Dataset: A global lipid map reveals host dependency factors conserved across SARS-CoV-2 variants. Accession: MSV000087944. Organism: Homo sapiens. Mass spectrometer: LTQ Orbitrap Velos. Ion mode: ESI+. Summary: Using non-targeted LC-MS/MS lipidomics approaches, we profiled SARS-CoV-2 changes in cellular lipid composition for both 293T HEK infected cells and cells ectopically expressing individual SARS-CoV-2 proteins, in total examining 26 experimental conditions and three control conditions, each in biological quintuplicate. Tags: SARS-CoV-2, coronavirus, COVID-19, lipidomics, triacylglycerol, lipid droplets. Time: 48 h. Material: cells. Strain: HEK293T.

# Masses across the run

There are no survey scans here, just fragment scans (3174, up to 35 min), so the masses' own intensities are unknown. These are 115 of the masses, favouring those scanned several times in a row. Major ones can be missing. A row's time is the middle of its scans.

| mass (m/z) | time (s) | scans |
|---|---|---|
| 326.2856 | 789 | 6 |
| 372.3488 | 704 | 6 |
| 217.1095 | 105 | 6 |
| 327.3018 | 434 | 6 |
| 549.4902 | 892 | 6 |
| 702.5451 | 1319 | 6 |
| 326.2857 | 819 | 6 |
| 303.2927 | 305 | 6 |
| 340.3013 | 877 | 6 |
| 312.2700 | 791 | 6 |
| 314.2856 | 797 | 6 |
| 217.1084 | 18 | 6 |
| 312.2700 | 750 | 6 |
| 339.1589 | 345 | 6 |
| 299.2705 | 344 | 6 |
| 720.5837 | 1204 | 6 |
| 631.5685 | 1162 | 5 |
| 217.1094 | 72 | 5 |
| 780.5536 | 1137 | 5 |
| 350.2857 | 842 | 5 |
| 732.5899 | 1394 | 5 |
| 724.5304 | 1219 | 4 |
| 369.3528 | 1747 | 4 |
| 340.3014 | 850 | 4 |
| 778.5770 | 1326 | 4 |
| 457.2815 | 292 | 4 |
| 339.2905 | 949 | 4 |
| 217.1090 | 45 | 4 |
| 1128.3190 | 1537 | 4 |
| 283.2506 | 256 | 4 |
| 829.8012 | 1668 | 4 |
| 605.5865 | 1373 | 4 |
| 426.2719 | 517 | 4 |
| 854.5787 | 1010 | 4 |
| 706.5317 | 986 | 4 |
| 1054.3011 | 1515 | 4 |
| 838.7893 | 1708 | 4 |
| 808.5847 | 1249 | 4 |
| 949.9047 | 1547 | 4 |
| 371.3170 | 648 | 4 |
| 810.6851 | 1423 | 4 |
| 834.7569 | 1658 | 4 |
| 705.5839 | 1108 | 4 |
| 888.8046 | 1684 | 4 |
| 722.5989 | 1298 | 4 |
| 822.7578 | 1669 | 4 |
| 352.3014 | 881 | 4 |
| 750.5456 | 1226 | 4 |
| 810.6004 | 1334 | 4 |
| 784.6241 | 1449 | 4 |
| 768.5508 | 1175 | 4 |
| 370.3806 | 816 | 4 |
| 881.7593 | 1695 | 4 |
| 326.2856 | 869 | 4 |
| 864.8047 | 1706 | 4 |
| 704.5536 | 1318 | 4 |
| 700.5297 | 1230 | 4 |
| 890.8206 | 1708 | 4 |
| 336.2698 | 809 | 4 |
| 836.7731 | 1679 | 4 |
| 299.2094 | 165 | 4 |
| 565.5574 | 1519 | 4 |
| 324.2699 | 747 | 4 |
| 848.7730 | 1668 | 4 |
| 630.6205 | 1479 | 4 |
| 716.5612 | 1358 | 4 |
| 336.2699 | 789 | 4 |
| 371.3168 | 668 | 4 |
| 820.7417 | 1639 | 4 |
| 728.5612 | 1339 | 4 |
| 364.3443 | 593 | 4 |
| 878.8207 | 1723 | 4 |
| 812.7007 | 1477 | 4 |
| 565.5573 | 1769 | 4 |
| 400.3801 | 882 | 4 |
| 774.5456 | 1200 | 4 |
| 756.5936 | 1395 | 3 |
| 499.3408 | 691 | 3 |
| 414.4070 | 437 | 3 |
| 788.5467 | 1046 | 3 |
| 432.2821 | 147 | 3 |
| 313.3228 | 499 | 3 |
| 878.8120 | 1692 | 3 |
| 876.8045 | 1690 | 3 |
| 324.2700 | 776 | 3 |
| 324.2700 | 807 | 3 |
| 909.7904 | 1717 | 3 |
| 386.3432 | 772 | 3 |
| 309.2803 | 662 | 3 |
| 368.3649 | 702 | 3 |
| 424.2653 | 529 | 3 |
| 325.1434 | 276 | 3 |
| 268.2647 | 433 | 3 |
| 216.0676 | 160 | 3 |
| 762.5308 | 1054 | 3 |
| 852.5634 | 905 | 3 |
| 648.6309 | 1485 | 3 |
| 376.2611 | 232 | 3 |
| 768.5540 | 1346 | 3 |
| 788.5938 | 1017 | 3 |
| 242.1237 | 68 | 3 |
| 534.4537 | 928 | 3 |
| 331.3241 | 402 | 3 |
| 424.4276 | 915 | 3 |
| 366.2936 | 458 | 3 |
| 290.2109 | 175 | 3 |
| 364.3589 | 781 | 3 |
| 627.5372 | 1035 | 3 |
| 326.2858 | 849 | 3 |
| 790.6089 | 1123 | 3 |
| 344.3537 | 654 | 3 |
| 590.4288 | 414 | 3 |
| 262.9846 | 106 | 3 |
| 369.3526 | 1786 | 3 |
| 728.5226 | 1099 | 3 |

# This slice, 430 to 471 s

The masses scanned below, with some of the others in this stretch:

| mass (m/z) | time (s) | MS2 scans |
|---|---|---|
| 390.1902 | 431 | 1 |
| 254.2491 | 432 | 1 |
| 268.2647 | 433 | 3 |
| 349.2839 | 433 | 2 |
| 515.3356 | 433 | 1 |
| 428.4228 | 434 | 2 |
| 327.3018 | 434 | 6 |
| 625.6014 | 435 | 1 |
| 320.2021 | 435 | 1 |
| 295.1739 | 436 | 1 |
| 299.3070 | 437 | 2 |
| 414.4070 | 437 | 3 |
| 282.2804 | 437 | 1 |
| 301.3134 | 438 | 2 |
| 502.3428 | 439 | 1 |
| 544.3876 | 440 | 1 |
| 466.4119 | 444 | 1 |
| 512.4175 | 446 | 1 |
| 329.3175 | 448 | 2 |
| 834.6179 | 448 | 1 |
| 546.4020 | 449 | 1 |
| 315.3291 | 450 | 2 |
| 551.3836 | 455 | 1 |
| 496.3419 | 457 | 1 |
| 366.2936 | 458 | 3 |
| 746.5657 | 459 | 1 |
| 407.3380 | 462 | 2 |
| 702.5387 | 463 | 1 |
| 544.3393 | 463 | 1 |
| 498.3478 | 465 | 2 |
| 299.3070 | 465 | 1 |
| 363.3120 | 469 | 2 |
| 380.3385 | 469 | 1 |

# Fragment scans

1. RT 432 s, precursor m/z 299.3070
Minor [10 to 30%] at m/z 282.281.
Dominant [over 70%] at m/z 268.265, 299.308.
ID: C18H39N2O+; most likely C18H38N2O as [M+H]+. No structure assigned.
Peak formulas, by exact mass: 268.265 C17H34NO+ (loss of CH5N); 282.281 C18H36NO+ (loss of NH3); 299.308 precursor
Ranked candidates for C18H38N2O [M+H]+: N-[3-(methylamino)propyl]tetradecanamide, CCCCCCCCCCCCCC(=O)NCCCNC (0.44); none of these (0.56)

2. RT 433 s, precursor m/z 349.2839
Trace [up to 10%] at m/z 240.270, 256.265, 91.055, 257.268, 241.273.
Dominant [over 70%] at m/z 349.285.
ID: Best ion formula, uncertain: C19H38N2NaO2+. Another ion of the same compound would help confirm this.
Peak formulas, by exact mass: 91.055 C7H7+; 240.270 C16H34N+; 256.265 C16H34NO+ (loss of C3H4NNaO); 349.285 precursor

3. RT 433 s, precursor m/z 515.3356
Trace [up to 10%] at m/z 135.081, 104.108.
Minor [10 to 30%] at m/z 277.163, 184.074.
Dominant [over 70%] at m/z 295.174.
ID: Small ions: 135.081 C9H11O+, 104.108 C5H14NO+. No formula scored well. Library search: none.

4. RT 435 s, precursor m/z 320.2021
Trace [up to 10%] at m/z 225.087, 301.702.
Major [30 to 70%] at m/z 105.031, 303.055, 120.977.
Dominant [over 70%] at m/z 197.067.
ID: Best ion formula, uncertain: C22H26NO+. A better scan would help confirm this. Much of the strong signal is not assigned to this ion.

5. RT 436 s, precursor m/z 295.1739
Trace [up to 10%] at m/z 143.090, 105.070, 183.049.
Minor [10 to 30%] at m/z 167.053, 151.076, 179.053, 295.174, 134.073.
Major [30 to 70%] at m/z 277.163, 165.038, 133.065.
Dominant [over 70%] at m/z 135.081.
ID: Best ion formula, uncertain: C17H27O2S+.
Peak formulas, by exact mass: 133.065 C9H9O+; 134.073 C9H10O+•; 135.081 C9H11O+; 143.090 C8H15S+; 151.076 C9H11O2+; 165.038 C9H9OS+; 167.053 C9H11OS+; 179.053 C10H11OS+; 277.163 C17H25OS+ (loss of H2O); 295.174 precursor

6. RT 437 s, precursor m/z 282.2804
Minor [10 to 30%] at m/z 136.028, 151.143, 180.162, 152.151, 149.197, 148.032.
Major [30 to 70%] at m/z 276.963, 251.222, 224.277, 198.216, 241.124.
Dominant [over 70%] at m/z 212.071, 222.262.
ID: Comes out with scan 1, and the two masses fit one molecule, C18H38N2O, as [M+H]+ there and [M+H-NH3]+ here. So this ion is probably C18H36NO+.

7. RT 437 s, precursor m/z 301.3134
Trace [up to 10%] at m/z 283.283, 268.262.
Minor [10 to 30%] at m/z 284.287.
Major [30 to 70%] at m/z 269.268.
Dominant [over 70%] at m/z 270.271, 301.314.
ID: Best ion formula, uncertain: C18H39N2O+. The selected precursor is its M+2 isotope peak.

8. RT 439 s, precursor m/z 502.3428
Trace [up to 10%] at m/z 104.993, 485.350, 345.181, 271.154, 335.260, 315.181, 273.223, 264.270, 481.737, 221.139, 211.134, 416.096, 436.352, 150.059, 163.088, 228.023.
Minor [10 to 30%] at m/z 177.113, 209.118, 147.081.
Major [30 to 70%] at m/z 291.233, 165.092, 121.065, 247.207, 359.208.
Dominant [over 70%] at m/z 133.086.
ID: Small ions: 133.086 C6H13O3+, 121.065 C8H9O+. Often a marker: 133.086 (polyethylene glycol unit); isomers are possible. No formula scored well. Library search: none.

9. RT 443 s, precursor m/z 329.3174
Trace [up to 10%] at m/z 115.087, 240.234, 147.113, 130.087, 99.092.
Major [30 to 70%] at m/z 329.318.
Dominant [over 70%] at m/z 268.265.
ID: Best ion formula, uncertain: C19H41N2O2+.
Peak formulas, by exact mass: 115.087 C5H11N2O+; 240.234 C15H30NO+ (loss of C4H11NO); 268.265 C17H34NO+ (loss of C2H7NO); 329.318 precursor
Ranked candidates for C19H40N2O2 [M+H]+: N,N-dimethyl-3-(tetradecanoylamino)propan-1-amine oxide, CCCCCCCCCCCCCC(=O)NCCC[N+](C)(C)[O-] (0.27); none of these (0.73)

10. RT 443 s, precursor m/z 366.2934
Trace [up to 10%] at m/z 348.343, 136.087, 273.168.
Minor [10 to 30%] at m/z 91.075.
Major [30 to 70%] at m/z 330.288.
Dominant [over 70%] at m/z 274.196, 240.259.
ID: Composition C23H41ClN+; not identified further. A better scan would help confirm this. Much of the strong signal is not assigned to this ion.

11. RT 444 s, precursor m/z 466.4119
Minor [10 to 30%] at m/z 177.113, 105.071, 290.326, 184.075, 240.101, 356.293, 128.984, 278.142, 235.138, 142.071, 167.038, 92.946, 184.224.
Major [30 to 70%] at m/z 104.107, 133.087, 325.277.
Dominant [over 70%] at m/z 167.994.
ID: Composition C25H56NO6+; not identified further. A better scan would help confirm this.

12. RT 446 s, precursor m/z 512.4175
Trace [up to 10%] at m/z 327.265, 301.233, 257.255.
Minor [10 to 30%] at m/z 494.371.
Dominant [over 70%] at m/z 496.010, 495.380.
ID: Composition C26H58NO8+; not identified further. A better scan would help confirm this. Much of the strong signal is not assigned to this ion.

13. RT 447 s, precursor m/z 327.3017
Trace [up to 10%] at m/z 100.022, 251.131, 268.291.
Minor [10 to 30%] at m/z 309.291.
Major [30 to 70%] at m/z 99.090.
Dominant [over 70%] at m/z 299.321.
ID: Best ion formula, uncertain: C19H39N2O2+. Much of the strong signal is not assigned to this ion.

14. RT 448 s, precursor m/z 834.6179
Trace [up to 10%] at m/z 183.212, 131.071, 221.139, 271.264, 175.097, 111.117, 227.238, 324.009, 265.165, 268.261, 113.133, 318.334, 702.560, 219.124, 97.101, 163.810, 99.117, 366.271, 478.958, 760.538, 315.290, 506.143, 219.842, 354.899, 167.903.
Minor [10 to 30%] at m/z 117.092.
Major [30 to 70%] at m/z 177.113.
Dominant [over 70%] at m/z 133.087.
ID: C41H88NO15+; most likely C41H84O15 as [M+NH4]+. No structure assigned.
Peak formulas, by exact mass: 111.117 C8H15+; 117.092 C6H13O2+; 131.071 C6H11O3+; 133.087 C6H13O3+; 175.097 C8H15O4+; 177.113 C8H17O4+; 183.212 C13H27+; 221.139 C10H21O5+; 227.238 C15H31O+; 271.264 C17H35O2+

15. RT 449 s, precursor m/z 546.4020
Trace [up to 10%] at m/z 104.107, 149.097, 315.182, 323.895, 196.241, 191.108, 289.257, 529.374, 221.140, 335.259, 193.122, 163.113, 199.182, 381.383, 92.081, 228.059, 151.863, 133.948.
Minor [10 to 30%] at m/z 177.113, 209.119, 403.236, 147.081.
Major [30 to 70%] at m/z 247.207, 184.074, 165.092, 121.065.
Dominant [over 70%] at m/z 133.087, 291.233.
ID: Tentative formulas, best first: C29H56NO8+, score 0.86. Assuming C29H56NO8+: fragment formulas: 315.182 C16H27O6+, 291.233 C19H31O2+, 247.207 C17H27O+, 209.119 C12H17O3+, 191.108 C12H15O2+, 165.092 C10H13O2+, 149.097 C10H13O+, 147.081 C10H11O+, 121.065 C8H9O+. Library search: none.

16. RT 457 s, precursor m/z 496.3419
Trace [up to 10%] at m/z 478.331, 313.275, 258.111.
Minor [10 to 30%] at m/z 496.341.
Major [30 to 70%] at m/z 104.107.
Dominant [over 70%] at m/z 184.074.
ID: Level 3: LPC 16:0 | C24H50NO7P | [M+H]+. The spectrum gives chain length, not branching or attachment site.
Peak formulas, by exact mass: 104.107 C5H14NO+; 184.074 C5H15NO4P+; 478.331 C24H49NO6P+ (loss of H2O); 496.341 precursor

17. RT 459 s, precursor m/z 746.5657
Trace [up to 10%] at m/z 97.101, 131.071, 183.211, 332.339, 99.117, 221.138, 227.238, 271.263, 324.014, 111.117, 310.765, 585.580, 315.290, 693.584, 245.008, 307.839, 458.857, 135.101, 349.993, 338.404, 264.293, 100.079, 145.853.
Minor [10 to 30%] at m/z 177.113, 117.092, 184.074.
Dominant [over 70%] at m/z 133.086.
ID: Tentatively CCCCCCCCCCCCCOCCOCCOCCOCCOCCOCCOCCOCCOCCOCCOCCOCCO or a related isomer (C37H76O13, [M+NH4]+). Class: Organooxygen compounds.
Peak formulas, by exact mass: 97.101 C7H13+; 99.117 C7H15+; 117.092 C6H13O2+; 131.071 C6H11O3+; 133.086 C6H13O3+; 177.113 C8H17O4+; 183.211 C13H27+
Ranked candidates for C37H76O13 [M+NH4]+: CCCCCCCCCCCCCOCCOCCOCCOCCOCCOCCOCCOCCOCCOCCOCCOCCO (0.35); CC(C)CCCCCCCCCCOCCOCCOCCOCCOCCOCCOCCOCCOCCOCCOCCOCCO (0.06); none of these (0.59)

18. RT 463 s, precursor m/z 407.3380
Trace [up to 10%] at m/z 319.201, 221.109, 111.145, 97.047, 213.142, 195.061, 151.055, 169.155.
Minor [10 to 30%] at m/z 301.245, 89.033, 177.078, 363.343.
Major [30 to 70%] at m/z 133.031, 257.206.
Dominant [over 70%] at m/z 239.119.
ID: Composition C22H47O6+; not identified further. A better scan would help confirm this. Much of the strong signal is not assigned to this ion.

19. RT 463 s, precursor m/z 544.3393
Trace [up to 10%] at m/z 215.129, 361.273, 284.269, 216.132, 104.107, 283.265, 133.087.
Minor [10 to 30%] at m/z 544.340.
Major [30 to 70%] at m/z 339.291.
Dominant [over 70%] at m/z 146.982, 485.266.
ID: C26H52NNaO7P+; most likely C26H52NO7P as [M+Na]+. No structure assigned. Class: Glycerophospholipids.
Peak formulas, by exact mass: 104.107 C5H14NO+; 146.982 C2H5NaO4P+; 215.129 C11H19O4+; 339.291 C21H39O3+; 361.273 C21H38NaO3+; 485.266 C23H43NaO7P+ (loss of C3H9N); 544.340 precursor

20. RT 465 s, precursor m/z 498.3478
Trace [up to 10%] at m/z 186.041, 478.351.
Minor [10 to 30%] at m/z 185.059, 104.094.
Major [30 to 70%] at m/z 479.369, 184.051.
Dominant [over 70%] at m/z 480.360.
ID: Best ion formula, uncertain: C24H51NO7P+. The selected precursor is its M+2 isotope peak.

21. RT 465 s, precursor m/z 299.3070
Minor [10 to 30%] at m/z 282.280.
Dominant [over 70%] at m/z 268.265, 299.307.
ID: C18H39N2O+; most likely C18H38N2O as [M+H]+. No structure assigned.
Peak formulas, by exact mass: 268.265 C17H34NO+ (loss of CH5N); 282.280 C18H36NO+ (loss of NH3); 299.307 precursor

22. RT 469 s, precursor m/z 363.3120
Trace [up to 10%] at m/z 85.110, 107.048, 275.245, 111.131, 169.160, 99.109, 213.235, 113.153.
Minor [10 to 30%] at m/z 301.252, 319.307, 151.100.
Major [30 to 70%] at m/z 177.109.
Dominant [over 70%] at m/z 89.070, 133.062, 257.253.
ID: Composition C20H43O5+; not identified further. A better scan would help confirm this. Much of the strong signal is not assigned to this ion.

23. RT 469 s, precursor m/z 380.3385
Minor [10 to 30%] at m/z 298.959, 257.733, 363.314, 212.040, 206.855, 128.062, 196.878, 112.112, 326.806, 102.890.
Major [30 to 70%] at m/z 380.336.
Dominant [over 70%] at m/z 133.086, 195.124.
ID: Tentatively 3,6,9,12-Tetraoxatetracosan-1-ol, CCCCCCCCCCCCOCCOCCOCCOCCO or a related isomer (C20H42O5, [M+NH4]+). Class: Organooxygen compounds.
Peak formulas, by exact mass: 195.124 C8H19O5+; 380.336 precursor

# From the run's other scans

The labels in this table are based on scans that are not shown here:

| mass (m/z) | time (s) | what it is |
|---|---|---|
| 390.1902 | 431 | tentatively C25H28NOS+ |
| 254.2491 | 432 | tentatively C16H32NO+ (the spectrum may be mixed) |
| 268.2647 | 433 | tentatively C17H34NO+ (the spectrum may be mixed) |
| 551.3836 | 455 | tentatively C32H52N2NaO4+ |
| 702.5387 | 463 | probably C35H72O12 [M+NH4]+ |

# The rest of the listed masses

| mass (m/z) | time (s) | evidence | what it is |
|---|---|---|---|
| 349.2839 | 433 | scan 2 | tentatively C19H38N2NaO2+ |
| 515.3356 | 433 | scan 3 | unassigned |
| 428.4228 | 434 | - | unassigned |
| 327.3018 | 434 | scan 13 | tentatively C19H39N2O2+ (the spectrum may be mixed) |
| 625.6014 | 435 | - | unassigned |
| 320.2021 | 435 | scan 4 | tentatively C22H26NO+ (the spectrum may be mixed) |
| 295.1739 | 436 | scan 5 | tentatively C17H27O2S+ |
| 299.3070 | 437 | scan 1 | probably C18H38N2O [M+H]+ |
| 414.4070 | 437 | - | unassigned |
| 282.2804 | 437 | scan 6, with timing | probably [M+H-NH3]+ of the molecule that gives 299.3070 (C18H38N2O) |
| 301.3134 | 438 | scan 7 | perhaps an isotope peak of C18H39N2O+ |
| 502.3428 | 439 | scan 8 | unassigned |
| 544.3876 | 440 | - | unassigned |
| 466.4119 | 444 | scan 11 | probably C25H56NO6+ |
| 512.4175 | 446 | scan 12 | probably C26H58NO8+ (the spectrum may be mixed) |
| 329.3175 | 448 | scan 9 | tentatively C19H41N2O2+ |
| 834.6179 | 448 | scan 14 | probably C41H84O15 [M+NH4]+ |
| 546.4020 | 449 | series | probably an ethoxylated polymer, one of a series with steps of C2H4O |
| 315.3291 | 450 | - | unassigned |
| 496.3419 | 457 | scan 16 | LPC 16:0, C24H50NO7P [M+H]+ |
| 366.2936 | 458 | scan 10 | probably C23H41ClN+ (the spectrum may be mixed) |
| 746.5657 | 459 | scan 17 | tentatively CCCCCCCCCCCCCOCCOCCOCCOCCOCCOCCOCCOCCOCCOCCOCCOCCO or an isomer, C37H76O13 [M+NH4]+, usually a lab contaminant |
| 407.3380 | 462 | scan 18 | probably C22H47O6+ (the spectrum may be mixed) |
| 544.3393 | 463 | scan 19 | probably C26H52NO7P [M+Na]+ |
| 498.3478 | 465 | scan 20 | perhaps an isotope peak of C24H51NO7P+ |
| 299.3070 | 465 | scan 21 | probably C18H38N2O [M+H]+ |
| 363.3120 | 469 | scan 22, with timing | probably [M+H]+ of the molecule that gives 380.3385 (tentatively 3,6,9,12-Tetraoxatetracosan-1-ol or an isomer), usually a lab contaminant |
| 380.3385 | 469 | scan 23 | tentatively 3,6,9,12-Tetraoxatetracosan-1-ol or an isomer, C20H42O5 [M+NH4]+, usually a lab contaminant |

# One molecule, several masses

- At 437 s, 2 masses probably come from one molecule, C18H38N2O: 299.3070 [M+H]+ and 282.2804 [M+H-NH3]+.
- At 469 s, 2 masses probably come from one molecule, tentatively 3,6,9,12-Tetraoxatetracosan-1-ol or an isomer (C20H42O5), usually a lab contaminant: 380.3385 [M+NH4]+ and 363.3120 [M+H]+.